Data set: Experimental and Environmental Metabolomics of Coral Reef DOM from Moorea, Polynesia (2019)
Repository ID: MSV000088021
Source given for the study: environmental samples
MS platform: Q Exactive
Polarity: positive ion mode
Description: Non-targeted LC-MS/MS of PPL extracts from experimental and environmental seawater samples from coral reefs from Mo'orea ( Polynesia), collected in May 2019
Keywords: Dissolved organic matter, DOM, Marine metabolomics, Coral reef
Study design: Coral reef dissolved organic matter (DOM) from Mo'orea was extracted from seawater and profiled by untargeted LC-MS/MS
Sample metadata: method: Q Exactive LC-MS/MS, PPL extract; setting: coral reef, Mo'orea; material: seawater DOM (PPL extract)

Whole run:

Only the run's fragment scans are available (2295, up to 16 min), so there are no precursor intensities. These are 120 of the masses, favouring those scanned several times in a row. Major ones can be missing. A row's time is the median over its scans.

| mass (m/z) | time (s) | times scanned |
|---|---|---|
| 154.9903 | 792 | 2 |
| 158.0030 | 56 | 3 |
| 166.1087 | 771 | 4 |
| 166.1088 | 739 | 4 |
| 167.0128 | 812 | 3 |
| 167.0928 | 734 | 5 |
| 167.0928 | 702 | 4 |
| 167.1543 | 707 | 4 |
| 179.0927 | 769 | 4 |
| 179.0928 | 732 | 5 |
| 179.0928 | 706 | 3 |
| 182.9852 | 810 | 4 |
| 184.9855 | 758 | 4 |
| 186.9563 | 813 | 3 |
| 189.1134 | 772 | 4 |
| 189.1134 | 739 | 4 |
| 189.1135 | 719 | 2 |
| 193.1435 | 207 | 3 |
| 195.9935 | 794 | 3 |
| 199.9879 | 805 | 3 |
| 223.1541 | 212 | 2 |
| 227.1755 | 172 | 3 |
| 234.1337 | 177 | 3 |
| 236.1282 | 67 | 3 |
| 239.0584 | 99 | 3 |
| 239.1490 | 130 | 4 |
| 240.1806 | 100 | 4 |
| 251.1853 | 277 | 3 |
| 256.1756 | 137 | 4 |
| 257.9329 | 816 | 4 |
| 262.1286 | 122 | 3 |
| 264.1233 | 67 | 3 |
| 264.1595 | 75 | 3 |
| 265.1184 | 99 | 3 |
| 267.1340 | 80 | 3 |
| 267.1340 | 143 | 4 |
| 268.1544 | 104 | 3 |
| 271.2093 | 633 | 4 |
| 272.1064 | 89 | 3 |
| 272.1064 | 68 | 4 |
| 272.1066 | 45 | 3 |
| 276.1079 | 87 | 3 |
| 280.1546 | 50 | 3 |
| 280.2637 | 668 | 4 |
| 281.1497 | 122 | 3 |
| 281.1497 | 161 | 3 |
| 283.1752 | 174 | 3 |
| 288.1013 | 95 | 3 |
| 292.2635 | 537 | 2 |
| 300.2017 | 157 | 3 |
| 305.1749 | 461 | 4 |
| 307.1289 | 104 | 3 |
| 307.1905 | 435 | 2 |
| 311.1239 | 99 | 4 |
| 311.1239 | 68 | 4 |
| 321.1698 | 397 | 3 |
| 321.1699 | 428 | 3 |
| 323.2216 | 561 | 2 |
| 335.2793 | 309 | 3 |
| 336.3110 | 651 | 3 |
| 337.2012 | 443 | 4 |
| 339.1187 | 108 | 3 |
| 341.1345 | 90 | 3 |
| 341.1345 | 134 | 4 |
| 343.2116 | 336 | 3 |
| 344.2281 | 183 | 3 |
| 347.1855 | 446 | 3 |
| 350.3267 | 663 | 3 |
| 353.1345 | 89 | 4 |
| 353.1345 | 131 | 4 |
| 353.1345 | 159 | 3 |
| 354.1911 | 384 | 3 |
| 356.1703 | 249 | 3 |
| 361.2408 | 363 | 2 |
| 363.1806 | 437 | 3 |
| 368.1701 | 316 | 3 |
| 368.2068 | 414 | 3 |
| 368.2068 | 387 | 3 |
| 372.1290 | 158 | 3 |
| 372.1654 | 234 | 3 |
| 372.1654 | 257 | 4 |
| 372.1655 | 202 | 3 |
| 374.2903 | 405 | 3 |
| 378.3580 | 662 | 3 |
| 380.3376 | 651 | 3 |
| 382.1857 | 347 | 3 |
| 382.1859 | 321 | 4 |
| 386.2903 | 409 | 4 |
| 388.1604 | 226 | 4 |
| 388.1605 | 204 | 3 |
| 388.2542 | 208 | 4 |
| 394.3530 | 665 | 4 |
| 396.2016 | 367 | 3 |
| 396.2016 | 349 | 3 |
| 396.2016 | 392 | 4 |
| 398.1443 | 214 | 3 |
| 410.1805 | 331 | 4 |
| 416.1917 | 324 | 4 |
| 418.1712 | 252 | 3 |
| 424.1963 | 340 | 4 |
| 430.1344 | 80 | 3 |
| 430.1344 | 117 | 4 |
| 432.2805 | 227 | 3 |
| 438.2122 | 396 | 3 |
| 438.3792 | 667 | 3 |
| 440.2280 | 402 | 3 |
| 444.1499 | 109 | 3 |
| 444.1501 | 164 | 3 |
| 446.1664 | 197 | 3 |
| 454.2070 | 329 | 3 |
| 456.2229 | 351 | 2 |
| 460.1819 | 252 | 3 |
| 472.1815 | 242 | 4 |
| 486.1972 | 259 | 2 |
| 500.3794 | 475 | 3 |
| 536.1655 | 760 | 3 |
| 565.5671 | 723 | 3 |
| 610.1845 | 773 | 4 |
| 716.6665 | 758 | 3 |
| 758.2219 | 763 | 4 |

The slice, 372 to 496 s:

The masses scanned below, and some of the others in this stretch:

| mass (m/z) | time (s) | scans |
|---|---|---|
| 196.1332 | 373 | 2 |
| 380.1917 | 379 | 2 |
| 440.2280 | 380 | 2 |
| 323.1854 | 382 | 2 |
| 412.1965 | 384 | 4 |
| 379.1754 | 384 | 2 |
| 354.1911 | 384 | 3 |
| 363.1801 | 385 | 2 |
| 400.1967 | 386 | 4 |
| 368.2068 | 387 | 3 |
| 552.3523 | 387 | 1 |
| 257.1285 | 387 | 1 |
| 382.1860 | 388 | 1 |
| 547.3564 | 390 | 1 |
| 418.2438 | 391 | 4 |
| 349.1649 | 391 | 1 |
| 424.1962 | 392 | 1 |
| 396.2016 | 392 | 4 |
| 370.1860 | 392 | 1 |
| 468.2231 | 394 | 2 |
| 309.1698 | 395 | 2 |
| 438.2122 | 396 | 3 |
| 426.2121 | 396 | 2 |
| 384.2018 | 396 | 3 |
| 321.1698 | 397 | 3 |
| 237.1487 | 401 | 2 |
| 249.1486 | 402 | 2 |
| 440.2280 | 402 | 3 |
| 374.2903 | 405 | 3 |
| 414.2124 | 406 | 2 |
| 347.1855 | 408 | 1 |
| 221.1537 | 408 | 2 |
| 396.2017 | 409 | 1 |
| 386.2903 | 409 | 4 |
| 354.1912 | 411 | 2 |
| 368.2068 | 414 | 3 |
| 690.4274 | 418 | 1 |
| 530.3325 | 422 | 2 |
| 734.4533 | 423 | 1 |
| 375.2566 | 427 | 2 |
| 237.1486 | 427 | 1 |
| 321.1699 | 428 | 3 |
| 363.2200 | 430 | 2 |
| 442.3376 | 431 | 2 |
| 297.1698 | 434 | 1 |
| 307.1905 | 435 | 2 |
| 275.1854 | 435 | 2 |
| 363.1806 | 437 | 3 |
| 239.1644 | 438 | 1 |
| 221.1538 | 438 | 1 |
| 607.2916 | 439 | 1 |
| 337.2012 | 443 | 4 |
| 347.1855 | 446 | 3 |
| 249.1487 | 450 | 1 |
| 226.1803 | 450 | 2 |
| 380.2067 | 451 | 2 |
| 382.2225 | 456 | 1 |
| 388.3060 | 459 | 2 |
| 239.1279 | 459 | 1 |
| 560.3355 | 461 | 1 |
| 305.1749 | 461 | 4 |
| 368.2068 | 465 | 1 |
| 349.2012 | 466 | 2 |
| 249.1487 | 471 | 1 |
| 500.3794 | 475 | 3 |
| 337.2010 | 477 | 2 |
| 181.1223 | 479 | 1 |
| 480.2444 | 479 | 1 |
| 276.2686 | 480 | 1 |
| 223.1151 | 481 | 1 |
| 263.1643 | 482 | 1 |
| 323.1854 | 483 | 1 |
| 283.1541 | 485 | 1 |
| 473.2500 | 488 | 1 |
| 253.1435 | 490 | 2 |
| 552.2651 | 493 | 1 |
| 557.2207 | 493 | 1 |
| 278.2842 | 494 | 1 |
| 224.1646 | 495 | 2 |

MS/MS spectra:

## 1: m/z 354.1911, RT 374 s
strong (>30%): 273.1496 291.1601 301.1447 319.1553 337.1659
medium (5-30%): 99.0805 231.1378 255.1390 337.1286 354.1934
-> Ion C18H28NO6+, likely [M+NH4]+ of C18H24O6; structure open.
Peak assignments: m/z 354.1934 C18H28NO6+ (precursor); m/z 337.1659 C18H25O6+; m/z 319.1553 C18H23O5+; m/z 301.1447 C18H21O4+; m/z 291.1601 C17H23O4+; m/z 273.1496 C17H21O3+; m/z 255.1390 C17H19O2+; m/z 231.1378 C15H19O2+; m/z 99.0805 C6H11O+

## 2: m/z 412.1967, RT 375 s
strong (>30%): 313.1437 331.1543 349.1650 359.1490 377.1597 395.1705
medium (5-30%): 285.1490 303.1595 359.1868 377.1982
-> Ion C20H30NO8+, likely [M+NH4]+ of C20H26O8; structure open.
Peak assignments: m/z 395.1705 C20H27O8+; m/z 377.1597 C20H25O7+; m/z 359.1490 C20H23O6+; m/z 349.1650 C19H25O6+; m/z 331.1543 C19H23O5+; m/z 313.1437 C19H21O4+; m/z 303.1595 C18H23O4+; m/z 285.1490 C18H21O3+

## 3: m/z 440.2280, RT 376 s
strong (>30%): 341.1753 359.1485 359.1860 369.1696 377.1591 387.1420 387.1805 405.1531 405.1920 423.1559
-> Ion C22H34NO8+, likely [M+NH4]+ of C22H30O8; structure open.
Peak assignments: m/z 405.1920 C22H29O7+; m/z 387.1805 C22H27O6+; m/z 377.1591 C20H25O7+; m/z 369.1696 C22H25O5+; m/z 359.1860 C21H27O5+; m/z 359.1485 C20H23O6+; m/z 341.1753 C21H25O4+

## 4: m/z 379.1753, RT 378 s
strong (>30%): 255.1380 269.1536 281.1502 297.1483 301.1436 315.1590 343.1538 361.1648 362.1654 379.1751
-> Ion C20H27O7+, likely [M+H]+ of C20H26O7; structure open.
Peak assignments: m/z 379.1751 C20H27O7+ (precursor); m/z 361.1648 C20H25O6+; m/z 343.1538 C20H23O5+; m/z 315.1590 C19H23O4+; m/z 301.1436 C18H21O4+; m/z 297.1483 C19H21O3+; m/z 269.1536 C18H21O2+; m/z 255.1380 C17H19O2+

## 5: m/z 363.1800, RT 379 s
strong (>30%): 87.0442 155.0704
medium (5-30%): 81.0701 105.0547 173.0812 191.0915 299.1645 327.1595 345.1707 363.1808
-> Ion formula C20H27O6+; adduct and structure open.
Peak assignments: m/z 363.1808 C20H27O6+ (precursor); m/z 345.1707 C20H25O5+; m/z 327.1595 C20H23O4+; m/z 299.1645 C19H23O3+; m/z 191.0915 C8H15O5+; m/z 173.0812 C8H13O4+; m/z 155.0704 C8H11O3+; m/z 105.0547 C4H9O3+; m/z 87.0442 C4H7O2+; m/z 81.0701 C6H9+

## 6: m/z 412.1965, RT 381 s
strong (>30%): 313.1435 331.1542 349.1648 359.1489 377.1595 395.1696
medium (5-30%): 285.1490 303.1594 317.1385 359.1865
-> Ion C20H30NO8+, likely [M+NH4]+ of C20H26O8; structure open.
Peak assignments: m/z 395.1696 C20H27O8+; m/z 377.1595 C20H25O7+; m/z 359.1489 C20H23O6+; m/z 349.1648 C19H25O6+; m/z 331.1542 C19H23O5+; m/z 317.1385 C18H21O5+; m/z 313.1435 C19H21O4+; m/z 303.1594 C18H23O4+; m/z 285.1490 C18H21O3+

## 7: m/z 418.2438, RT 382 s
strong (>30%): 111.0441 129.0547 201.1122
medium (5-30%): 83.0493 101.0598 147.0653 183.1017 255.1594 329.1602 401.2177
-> Ion formula C20H36NO8+; adduct and structure open.
Peak assignments: m/z 401.2177 C20H33O8+; m/z 329.1602 C16H25O7+; m/z 255.1594 C14H23O4+; m/z 201.1122 C10H17O4+; m/z 183.1017 C10H15O3+; m/z 147.0653 C6H11O4+; m/z 129.0547 C6H9O3+; m/z 111.0441 C6H7O2+; m/z 101.0598 C5H9O2+; m/z 83.0493 C5H7O+

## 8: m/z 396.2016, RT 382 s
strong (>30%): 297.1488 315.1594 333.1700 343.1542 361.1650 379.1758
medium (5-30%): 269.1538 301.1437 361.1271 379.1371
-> Ion C20H30NO7+, likely [M+NH4]+ of C20H26O7; structure open.
Peak assignments: m/z 379.1758 C20H27O7+; m/z 361.1650 C20H25O6+; m/z 343.1542 C20H23O5+; m/z 333.1700 C19H25O5+; m/z 315.1594 C19H23O4+; m/z 301.1437 C18H21O4+; m/z 297.1488 C19H21O3+; m/z 269.1538 C18H21O2+

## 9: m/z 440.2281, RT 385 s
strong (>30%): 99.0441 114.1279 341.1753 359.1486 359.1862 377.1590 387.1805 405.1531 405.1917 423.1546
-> Ion formula C22H34NO8+; adduct and structure open.
Peak assignments: m/z 405.1917 C22H29O7+; m/z 387.1805 C22H27O6+; m/z 377.1590 C20H25O7+; m/z 359.1862 C21H27O5+; m/z 359.1486 C20H23O6+; m/z 341.1753 C21H25O4+; m/z 99.0441 C5H7O2+

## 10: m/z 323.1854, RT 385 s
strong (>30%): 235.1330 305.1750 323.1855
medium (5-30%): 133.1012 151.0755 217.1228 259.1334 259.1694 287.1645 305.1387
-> Ion formula C18H27O5+; adduct and structure open.
Peak assignments: m/z 323.1855 C18H27O5+ (precursor); m/z 305.1750 C18H25O4+; m/z 287.1645 C18H23O3+; m/z 259.1694 C17H23O2+; m/z 259.1334 C16H19O3+; m/z 235.1330 C14H19O3+; m/z 217.1228 C14H17O2+; m/z 151.0755 C9H11O2+; m/z 133.1012 C10H13+

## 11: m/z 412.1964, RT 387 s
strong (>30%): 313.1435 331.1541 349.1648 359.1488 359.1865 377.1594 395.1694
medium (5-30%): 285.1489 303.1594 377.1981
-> Ion C20H30NO8+, likely [M+NH4]+ of C20H26O8; structure open.
Peak assignments: m/z 395.1694 C20H27O8+; m/z 377.1594 C20H25O7+; m/z 359.1488 C20H23O6+; m/z 349.1648 C19H25O6+; m/z 331.1541 C19H23O5+; m/z 313.1435 C19H21O4+; m/z 303.1594 C18H23O4+; m/z 285.1489 C18H21O3+

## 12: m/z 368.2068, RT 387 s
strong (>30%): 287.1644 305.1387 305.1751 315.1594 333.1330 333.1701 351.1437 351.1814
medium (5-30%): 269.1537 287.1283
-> Ion C19H30NO6+, likely [M+NH4]+ of C19H26O6; structure open.
Peak assignments: m/z 351.1814 C19H27O6+; m/z 333.1701 C19H25O5+; m/z 315.1594 C19H23O4+; m/z 305.1751 C18H25O4+; m/z 305.1387 C17H21O5+; m/z 287.1644 C18H23O3+; m/z 287.1283 C17H19O4+; m/z 269.1537 C18H21O2+

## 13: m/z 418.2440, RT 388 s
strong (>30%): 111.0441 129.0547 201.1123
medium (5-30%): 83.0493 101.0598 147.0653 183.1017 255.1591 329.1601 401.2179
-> Ion formula C20H36NO8+; adduct and structure open.
Peak assignments: m/z 401.2179 C20H33O8+; m/z 329.1601 C16H25O7+; m/z 255.1591 C14H23O4+; m/z 201.1123 C10H17O4+; m/z 183.1017 C10H15O3+; m/z 147.0653 C6H11O4+; m/z 129.0547 C6H9O3+; m/z 111.0441 C6H7O2+; m/z 101.0598 C5H9O2+; m/z 83.0493 C5H7O+

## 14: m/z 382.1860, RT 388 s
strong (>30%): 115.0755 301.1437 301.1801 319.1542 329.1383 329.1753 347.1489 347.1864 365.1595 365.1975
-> Ion C19H28NO7+, likely [M+NH4]+ of C19H24O7; structure open.
Peak assignments: m/z 365.1595 C19H25O7+; m/z 347.1489 C19H23O6+; m/z 329.1383 C19H21O5+; m/z 319.1542 C18H23O5+; m/z 301.1437 C18H21O4+; m/z 115.0755 C6H11O2+

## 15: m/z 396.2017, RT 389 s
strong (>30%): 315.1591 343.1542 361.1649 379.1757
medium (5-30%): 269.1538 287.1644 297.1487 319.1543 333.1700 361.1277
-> Ion C20H30NO7+, likely [M+NH4]+ of C20H26O7; structure open.
Peak assignments: m/z 379.1757 C20H27O7+; m/z 361.1649 C20H25O6+; m/z 343.1542 C20H23O5+; m/z 333.1700 C19H25O5+; m/z 319.1543 C18H23O5+; m/z 315.1591 C19H23O4+; m/z 297.1487 C19H21O3+; m/z 287.1644 C18H23O3+; m/z 269.1538 C18H21O2+

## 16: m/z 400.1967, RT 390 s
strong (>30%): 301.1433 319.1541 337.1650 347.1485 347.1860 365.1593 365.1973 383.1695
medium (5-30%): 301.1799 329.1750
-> Ion C19H30NO8+, likely [M+NH4]+ of C19H26O8; structure open.
Peak assignments: m/z 383.1695 C19H27O8+; m/z 365.1593 C19H25O7+; m/z 347.1485 C19H23O6+; m/z 337.1650 C18H25O6+; m/z 319.1541 C18H23O5+; m/z 301.1433 C18H21O4+

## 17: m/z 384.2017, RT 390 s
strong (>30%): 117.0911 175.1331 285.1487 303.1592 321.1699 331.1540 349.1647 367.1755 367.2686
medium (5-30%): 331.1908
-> Ion C19H30NO7+, likely [M+NH4]+ of C19H26O7; structure open.
Peak assignments: m/z 367.1755 C19H27O7+; m/z 349.1647 C19H25O6+; m/z 331.1540 C19H23O5+; m/z 321.1699 C18H25O5+; m/z 303.1592 C18H23O4+; m/z 285.1487 C18H21O3+; m/z 175.1331 C9H19O3+; m/z 117.0911 C6H13O2+

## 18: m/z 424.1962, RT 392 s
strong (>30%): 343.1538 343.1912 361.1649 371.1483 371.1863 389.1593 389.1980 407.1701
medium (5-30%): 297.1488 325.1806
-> Ion C21H30NO8+, likely [M+NH4]+ of C21H26O8; structure open.
Peak assignments: m/z 407.1701 C21H27O8+; m/z 389.1593 C21H25O7+; m/z 371.1483 C21H23O6+; m/z 361.1649 C20H25O6+; m/z 343.1538 C20H23O5+; m/z 297.1488 C19H21O3+

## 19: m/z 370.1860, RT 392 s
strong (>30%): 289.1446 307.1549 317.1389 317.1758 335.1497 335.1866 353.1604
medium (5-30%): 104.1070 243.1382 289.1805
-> Ion formula C18H28NO7+; adduct and structure open.
Peak assignments: m/z 353.1604 C18H25O7+; m/z 335.1497 C18H23O6+; m/z 317.1389 C18H21O5+; m/z 307.1549 C17H23O5+; m/z 289.1446 C17H21O4+; m/z 243.1382 C16H19O2+

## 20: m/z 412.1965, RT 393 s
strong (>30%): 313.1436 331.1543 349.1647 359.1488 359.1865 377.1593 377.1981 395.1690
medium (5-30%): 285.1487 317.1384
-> Ion C20H30NO8+, likely [M+NH4]+ of C20H26O8; structure open.
Peak assignments: m/z 395.1690 C20H27O8+; m/z 377.1593 C20H25O7+; m/z 359.1488 C20H23O6+; m/z 349.1647 C19H25O6+; m/z 331.1543 C19H23O5+; m/z 317.1384 C18H21O5+; m/z 313.1436 C19H21O4+; m/z 285.1487 C18H21O3+

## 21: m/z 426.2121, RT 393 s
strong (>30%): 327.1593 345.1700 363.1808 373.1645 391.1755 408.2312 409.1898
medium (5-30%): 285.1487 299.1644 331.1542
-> Ion C21H32NO8+, likely [M+NH4]+ of C21H28O8; structure open.
Peak assignments: m/z 391.1755 C21H27O7+; m/z 373.1645 C21H25O6+; m/z 363.1808 C20H27O6+; m/z 345.1700 C20H25O5+; m/z 331.1542 C19H23O5+; m/z 327.1593 C20H23O4+; m/z 299.1644 C19H23O3+; m/z 285.1487 C18H21O3+

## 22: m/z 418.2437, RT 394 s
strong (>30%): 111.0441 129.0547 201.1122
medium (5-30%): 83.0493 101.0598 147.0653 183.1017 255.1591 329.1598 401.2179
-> Ion formula C20H36NO8+; adduct and structure open.
Peak assignments: m/z 401.2179 C20H33O8+; m/z 329.1598 C16H25O7+; m/z 255.1591 C14H23O4+; m/z 201.1122 C10H17O4+; m/z 183.1017 C10H15O3+; m/z 147.0653 C6H11O4+; m/z 129.0547 C6H9O3+; m/z 111.0441 C6H7O2+; m/z 101.0598 C5H9O2+; m/z 83.0493 C5H7O+

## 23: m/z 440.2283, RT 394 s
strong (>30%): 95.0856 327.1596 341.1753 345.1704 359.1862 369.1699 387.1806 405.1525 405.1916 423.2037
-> Ion C22H34NO8+, likely [M+NH4]+ of C22H30O8; structure open.
Peak assignments: m/z 405.1916 C22H29O7+; m/z 387.1806 C22H27O6+; m/z 369.1699 C22H25O5+; m/z 359.1862 C21H27O5+; m/z 345.1704 C20H25O5+; m/z 341.1753 C21H25O4+; m/z 327.1596 C20H23O4+; m/z 95.0856 C7H11+

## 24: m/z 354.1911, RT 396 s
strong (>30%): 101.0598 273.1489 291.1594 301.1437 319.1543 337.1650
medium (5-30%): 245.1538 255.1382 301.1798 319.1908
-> Ion C18H28NO6+, likely [M+NH4]+ of C18H24O6; structure open.
Peak assignments: m/z 337.1650 C18H25O6+; m/z 319.1543 C18H23O5+; m/z 301.1437 C18H21O4+; m/z 291.1594 C17H23O4+; m/z 273.1489 C17H21O3+; m/z 255.1382 C17H19O2+; m/z 245.1538 C16H21O2+; m/z 101.0598 C5H9O2+

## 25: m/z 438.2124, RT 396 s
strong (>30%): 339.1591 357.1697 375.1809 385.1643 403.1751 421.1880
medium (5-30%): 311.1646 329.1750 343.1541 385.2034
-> Ion C22H32NO8+, likely [M+NH4]+ of C22H28O8; structure open.
Peak assignments: m/z 403.1751 C22H27O7+; m/z 385.1643 C22H25O6+; m/z 375.1809 C21H27O6+; m/z 357.1697 C21H25O5+; m/z 343.1541 C20H23O5+; m/z 339.1591 C21H23O4+; m/z 329.1750 C20H25O4+; m/z 311.1646 C20H23O3+

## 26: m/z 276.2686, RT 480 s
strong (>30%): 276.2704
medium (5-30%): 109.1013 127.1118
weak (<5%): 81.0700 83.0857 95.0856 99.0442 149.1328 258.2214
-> Ion formula probably C19H34N+.

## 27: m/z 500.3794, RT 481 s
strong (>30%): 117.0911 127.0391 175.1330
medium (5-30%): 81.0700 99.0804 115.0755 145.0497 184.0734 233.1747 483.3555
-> [M+NH4]+ of C24H50O9; a weak lead is PPG (8), CC(O)COC(C)COC(C)COC(C)COC(C)COC(C)COC(C)COC(C)CO or something close to it. This scan alone may not settle the call.
Structure candidates for C24H50O9 [M+NH4]+, most likely first: PPG (8), CC(O)COC(C)COC(C)COC(C)COC(C)COC(C)COC(C)COC(C)CO (17%); OCCCOCCCOCCCOCCCOCCCOCCCOCCCOCCCO (4%); something else (79%)
Peak assignments: m/z 233.1747 C12H25O4+; m/z 175.1330 C9H19O3+; m/z 145.0497 C6H9O4+; m/z 127.0391 C6H7O3+; m/z 117.0911 C6H13O2+; m/z 115.0755 C6H11O2+; m/z 99.0804 C6H11O+; m/z 81.0700 C6H9+

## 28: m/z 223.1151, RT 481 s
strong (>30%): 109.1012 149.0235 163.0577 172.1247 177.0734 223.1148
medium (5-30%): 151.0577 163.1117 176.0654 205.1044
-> Ion C13H19OS+, likely [M+H]+ of C13H18OS; structure open.
Peak assignments: m/z 223.1148 C13H19OS+ (precursor); m/z 205.1044 C13H17S+; m/z 177.0734 C11H13S+; m/z 176.0654 C11H12S+•; m/z 172.1247 C13H16+•; m/z 163.1117 C11H15O+; m/z 163.0577 C10H11S+; m/z 151.0577 C9H11S+; m/z 109.1012 C8H13+

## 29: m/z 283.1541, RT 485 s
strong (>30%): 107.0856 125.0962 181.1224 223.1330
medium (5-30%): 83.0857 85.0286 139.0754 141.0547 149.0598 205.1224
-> Ion C15H23O5+, likely [M+H]+ of C15H22O5; structure open.
Peak assignments: m/z 223.1330 C13H19O3+; m/z 205.1224 C13H17O2+; m/z 181.1224 C11H17O2+; m/z 149.0598 C9H9O2+; m/z 141.0547 C7H9O3+; m/z 139.0754 C8H11O2+; m/z 125.0962 C8H13O+; m/z 107.0856 C8H11+; m/z 85.0286 C4H5O2+; m/z 83.0857 C6H11+

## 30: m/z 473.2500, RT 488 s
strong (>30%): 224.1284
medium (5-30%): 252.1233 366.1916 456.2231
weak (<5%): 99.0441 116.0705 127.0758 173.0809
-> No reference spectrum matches. Candidate ion formulas, none certain: C22H37N2O9+, score 0.71; C23H41N2O4S2+, score 0.24. Assuming C22H37N2O9+: fragment formulas: 456.2231 C22H34NO9+, 366.1916 C19H28NO6+, 252.1233 C13H18NO4+, 224.1284 C12H18NO3+, 173.0809 C8H13O4+, 99.0441 C5H7O2+. Neutral losses: NH3 to 456.2231.

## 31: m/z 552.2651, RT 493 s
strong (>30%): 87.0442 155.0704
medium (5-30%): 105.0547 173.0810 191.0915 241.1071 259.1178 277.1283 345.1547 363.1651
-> [M+NH4]+ of C24H38O13, probably CC(O)CC(=O)OC(C)CC(=O)OC(C)CC(=O)OC(C)CC(=O)OC(C)CC(=O)OC(C)CC(=O)O.
Structure candidates for C24H38O13 [M+NH4]+, most likely first: CC(O)CC(=O)OC(C)CC(=O)OC(C)CC(=O)OC(C)CC(=O)OC(C)CC(=O)OC(C)CC(=O)O (76%); something else (24%)
Peak assignments: m/z 363.1651 C16H27O9+; m/z 345.1547 C16H25O8+; m/z 277.1283 C12H21O7+; m/z 259.1178 C12H19O6+; m/z 241.1071 C12H17O5+; m/z 191.0915 C8H15O5+; m/z 173.0810 C8H13O4+; m/z 155.0704 C8H11O3+; m/z 105.0547 C4H9O3+; m/z 87.0442 C4H7O2+

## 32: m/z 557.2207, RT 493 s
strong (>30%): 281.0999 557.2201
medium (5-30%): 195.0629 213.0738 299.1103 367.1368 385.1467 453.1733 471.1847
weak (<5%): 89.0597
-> Elutes with scan 31, and together they fit one molecule, C24H38O13, as [M+NH4]+ there and [M+Na]+ here. [M+Na]+ of C24H38O13, probably CC(O)CC(=O)OC(C)CC(=O)OC(C)CC(=O)OC(C)CC(=O)OC(C)CC(=O)OC(C)CC(=O)O. Likely class: Carboxylic acids and derivatives.
Structure candidates for C24H38O13 [M+Na]+, most likely first: CC(O)CC(=O)OC(C)CC(=O)OC(C)CC(=O)OC(C)CC(=O)OC(C)CC(=O)OC(C)CC(=O)O (77%); something else (23%)
Peak assignments: m/z 557.2201 C24H38NaO13+ (precursor); m/z 453.1733 C20H30NaO10+; m/z 385.1467 C16H26NaO9+; m/z 367.1368 C16H24NaO8+; m/z 299.1103 C12H20NaO7+; m/z 281.0999 C12H18NaO6+; m/z 213.0738 C8H14NaO5+; m/z 195.0629 C8H12NaO4+; m/z 89.0597 C4H9O2+

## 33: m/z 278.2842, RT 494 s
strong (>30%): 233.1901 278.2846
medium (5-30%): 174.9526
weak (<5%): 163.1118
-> Ion formula probably C19H36N+.

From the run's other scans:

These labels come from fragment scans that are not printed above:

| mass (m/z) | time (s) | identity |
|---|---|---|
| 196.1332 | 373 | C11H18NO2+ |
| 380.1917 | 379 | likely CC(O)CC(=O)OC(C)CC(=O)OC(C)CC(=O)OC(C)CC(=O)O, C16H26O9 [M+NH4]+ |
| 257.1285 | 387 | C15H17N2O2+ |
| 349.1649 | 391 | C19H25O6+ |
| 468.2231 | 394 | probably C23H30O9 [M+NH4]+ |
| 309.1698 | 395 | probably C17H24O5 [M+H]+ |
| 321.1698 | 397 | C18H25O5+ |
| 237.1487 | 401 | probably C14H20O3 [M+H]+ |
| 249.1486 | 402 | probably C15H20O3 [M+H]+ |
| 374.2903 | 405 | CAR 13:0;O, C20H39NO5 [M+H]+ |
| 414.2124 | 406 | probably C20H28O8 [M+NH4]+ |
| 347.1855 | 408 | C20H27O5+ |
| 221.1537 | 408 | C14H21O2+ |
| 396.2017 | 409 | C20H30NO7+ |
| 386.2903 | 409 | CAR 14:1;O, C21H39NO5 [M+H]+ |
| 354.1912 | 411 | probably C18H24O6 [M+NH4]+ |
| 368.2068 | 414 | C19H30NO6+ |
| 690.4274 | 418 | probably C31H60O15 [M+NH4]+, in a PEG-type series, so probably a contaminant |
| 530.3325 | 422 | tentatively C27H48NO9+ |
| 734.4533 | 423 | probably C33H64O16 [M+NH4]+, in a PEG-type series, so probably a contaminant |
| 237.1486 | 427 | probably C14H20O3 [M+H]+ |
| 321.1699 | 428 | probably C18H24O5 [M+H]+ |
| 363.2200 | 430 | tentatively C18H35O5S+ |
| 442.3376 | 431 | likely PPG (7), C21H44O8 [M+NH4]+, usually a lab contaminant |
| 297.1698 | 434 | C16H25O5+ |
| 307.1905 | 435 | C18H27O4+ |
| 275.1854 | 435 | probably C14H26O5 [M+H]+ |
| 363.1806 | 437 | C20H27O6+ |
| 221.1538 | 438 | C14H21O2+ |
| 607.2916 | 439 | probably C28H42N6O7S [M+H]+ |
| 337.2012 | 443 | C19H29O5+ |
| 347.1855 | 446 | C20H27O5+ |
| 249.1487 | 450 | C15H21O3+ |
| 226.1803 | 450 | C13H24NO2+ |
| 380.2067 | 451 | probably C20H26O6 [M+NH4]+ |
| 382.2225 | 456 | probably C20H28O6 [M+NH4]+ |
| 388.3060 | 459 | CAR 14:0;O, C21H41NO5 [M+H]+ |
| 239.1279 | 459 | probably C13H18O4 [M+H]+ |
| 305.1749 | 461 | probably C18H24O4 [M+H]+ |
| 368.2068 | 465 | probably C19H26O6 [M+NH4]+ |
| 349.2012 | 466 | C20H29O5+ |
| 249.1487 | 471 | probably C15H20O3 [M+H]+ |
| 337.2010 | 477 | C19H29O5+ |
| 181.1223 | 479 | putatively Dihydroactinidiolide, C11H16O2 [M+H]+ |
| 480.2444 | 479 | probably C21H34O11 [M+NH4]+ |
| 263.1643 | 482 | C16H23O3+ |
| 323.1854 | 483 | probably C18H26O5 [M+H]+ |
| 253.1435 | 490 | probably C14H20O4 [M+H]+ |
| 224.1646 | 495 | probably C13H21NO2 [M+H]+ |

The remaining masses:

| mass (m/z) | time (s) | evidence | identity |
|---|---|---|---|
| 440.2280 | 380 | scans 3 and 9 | probably C22H30O8 [M+NH4]+ |
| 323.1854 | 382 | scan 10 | C18H27O5+ |
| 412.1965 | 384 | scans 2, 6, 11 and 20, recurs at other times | probably C20H26O8 [M+NH4]+ (perhaps background, or a peak's tail) |
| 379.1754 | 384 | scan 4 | probably C20H26O7 [M+H]+ |
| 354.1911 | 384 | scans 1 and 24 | probably C18H24O6 [M+NH4]+ |
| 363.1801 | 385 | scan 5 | C20H27O6+ |
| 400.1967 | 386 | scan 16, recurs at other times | probably C19H26O8 [M+NH4]+ (perhaps background, or a peak's tail) |
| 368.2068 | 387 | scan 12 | probably C19H26O6 [M+NH4]+ |
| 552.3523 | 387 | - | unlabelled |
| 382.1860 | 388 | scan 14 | probably C19H24O7 [M+NH4]+ |
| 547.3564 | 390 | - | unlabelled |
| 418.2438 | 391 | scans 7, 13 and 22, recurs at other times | C20H36NO8+ (perhaps background, or a peak's tail) |
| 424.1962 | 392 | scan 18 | probably C21H26O8 [M+NH4]+ |
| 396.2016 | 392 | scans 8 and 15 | probably C20H26O7 [M+NH4]+ |
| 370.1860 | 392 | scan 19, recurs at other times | C18H28NO7+ (perhaps background, or a peak's tail) |
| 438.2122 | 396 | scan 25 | probably C22H28O8 [M+NH4]+ |
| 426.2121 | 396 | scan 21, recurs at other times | probably C21H28O8 [M+NH4]+ (perhaps background, or a peak's tail) |
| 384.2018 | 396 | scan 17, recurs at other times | probably C19H26O7 [M+NH4]+ (perhaps background, or a peak's tail) |
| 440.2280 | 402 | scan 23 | probably C22H30O8 [M+NH4]+ |
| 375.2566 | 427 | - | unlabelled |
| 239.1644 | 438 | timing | probably [M+H-2H2O]+ of the molecule that gives 275.1854 (C14H26O5) |
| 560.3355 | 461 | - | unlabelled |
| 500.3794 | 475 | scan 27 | tentatively PPG (8) or an isomer, C24H50O9 [M+NH4]+, usually a lab contaminant |
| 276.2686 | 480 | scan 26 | tentatively C19H34N+ |
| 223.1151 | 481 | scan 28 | probably C13H18OS [M+H]+ |
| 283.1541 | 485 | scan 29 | probably C15H22O5 [M+H]+ |
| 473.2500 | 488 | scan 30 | unlabelled |
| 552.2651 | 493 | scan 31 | likely CC(O)CC(=O)OC(C)CC(=O)OC(C)CC(=O)OC(C)CC(=O)OC(C)CC(=O)OC(C)CC(=O)O, C24H38O13 [M+NH4]+, usually a lab contaminant |
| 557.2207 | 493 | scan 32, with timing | probably [M+Na]+ of the molecule that gives 552.2651 (C24H38O13), usually a lab contaminant |
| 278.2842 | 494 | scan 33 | tentatively C19H36N+ |

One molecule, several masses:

- At 435 s, 2 masses probably come from one molecule, C14H26O5: 275.1854 [M+H]+ and 239.1644 [M+H-2H2O]+.
- At 493 s, 2 masses probably come from one molecule, likely CC(O)CC(=O)OC(C)CC(=O)OC(C)CC(=O)OC(C)CC(=O)OC(C)CC(=O)OC(C)CC(=O)O (C24H38O13), usually a lab contaminant: 552.2651 [M+NH4]+ and 557.2207 [M+Na]+.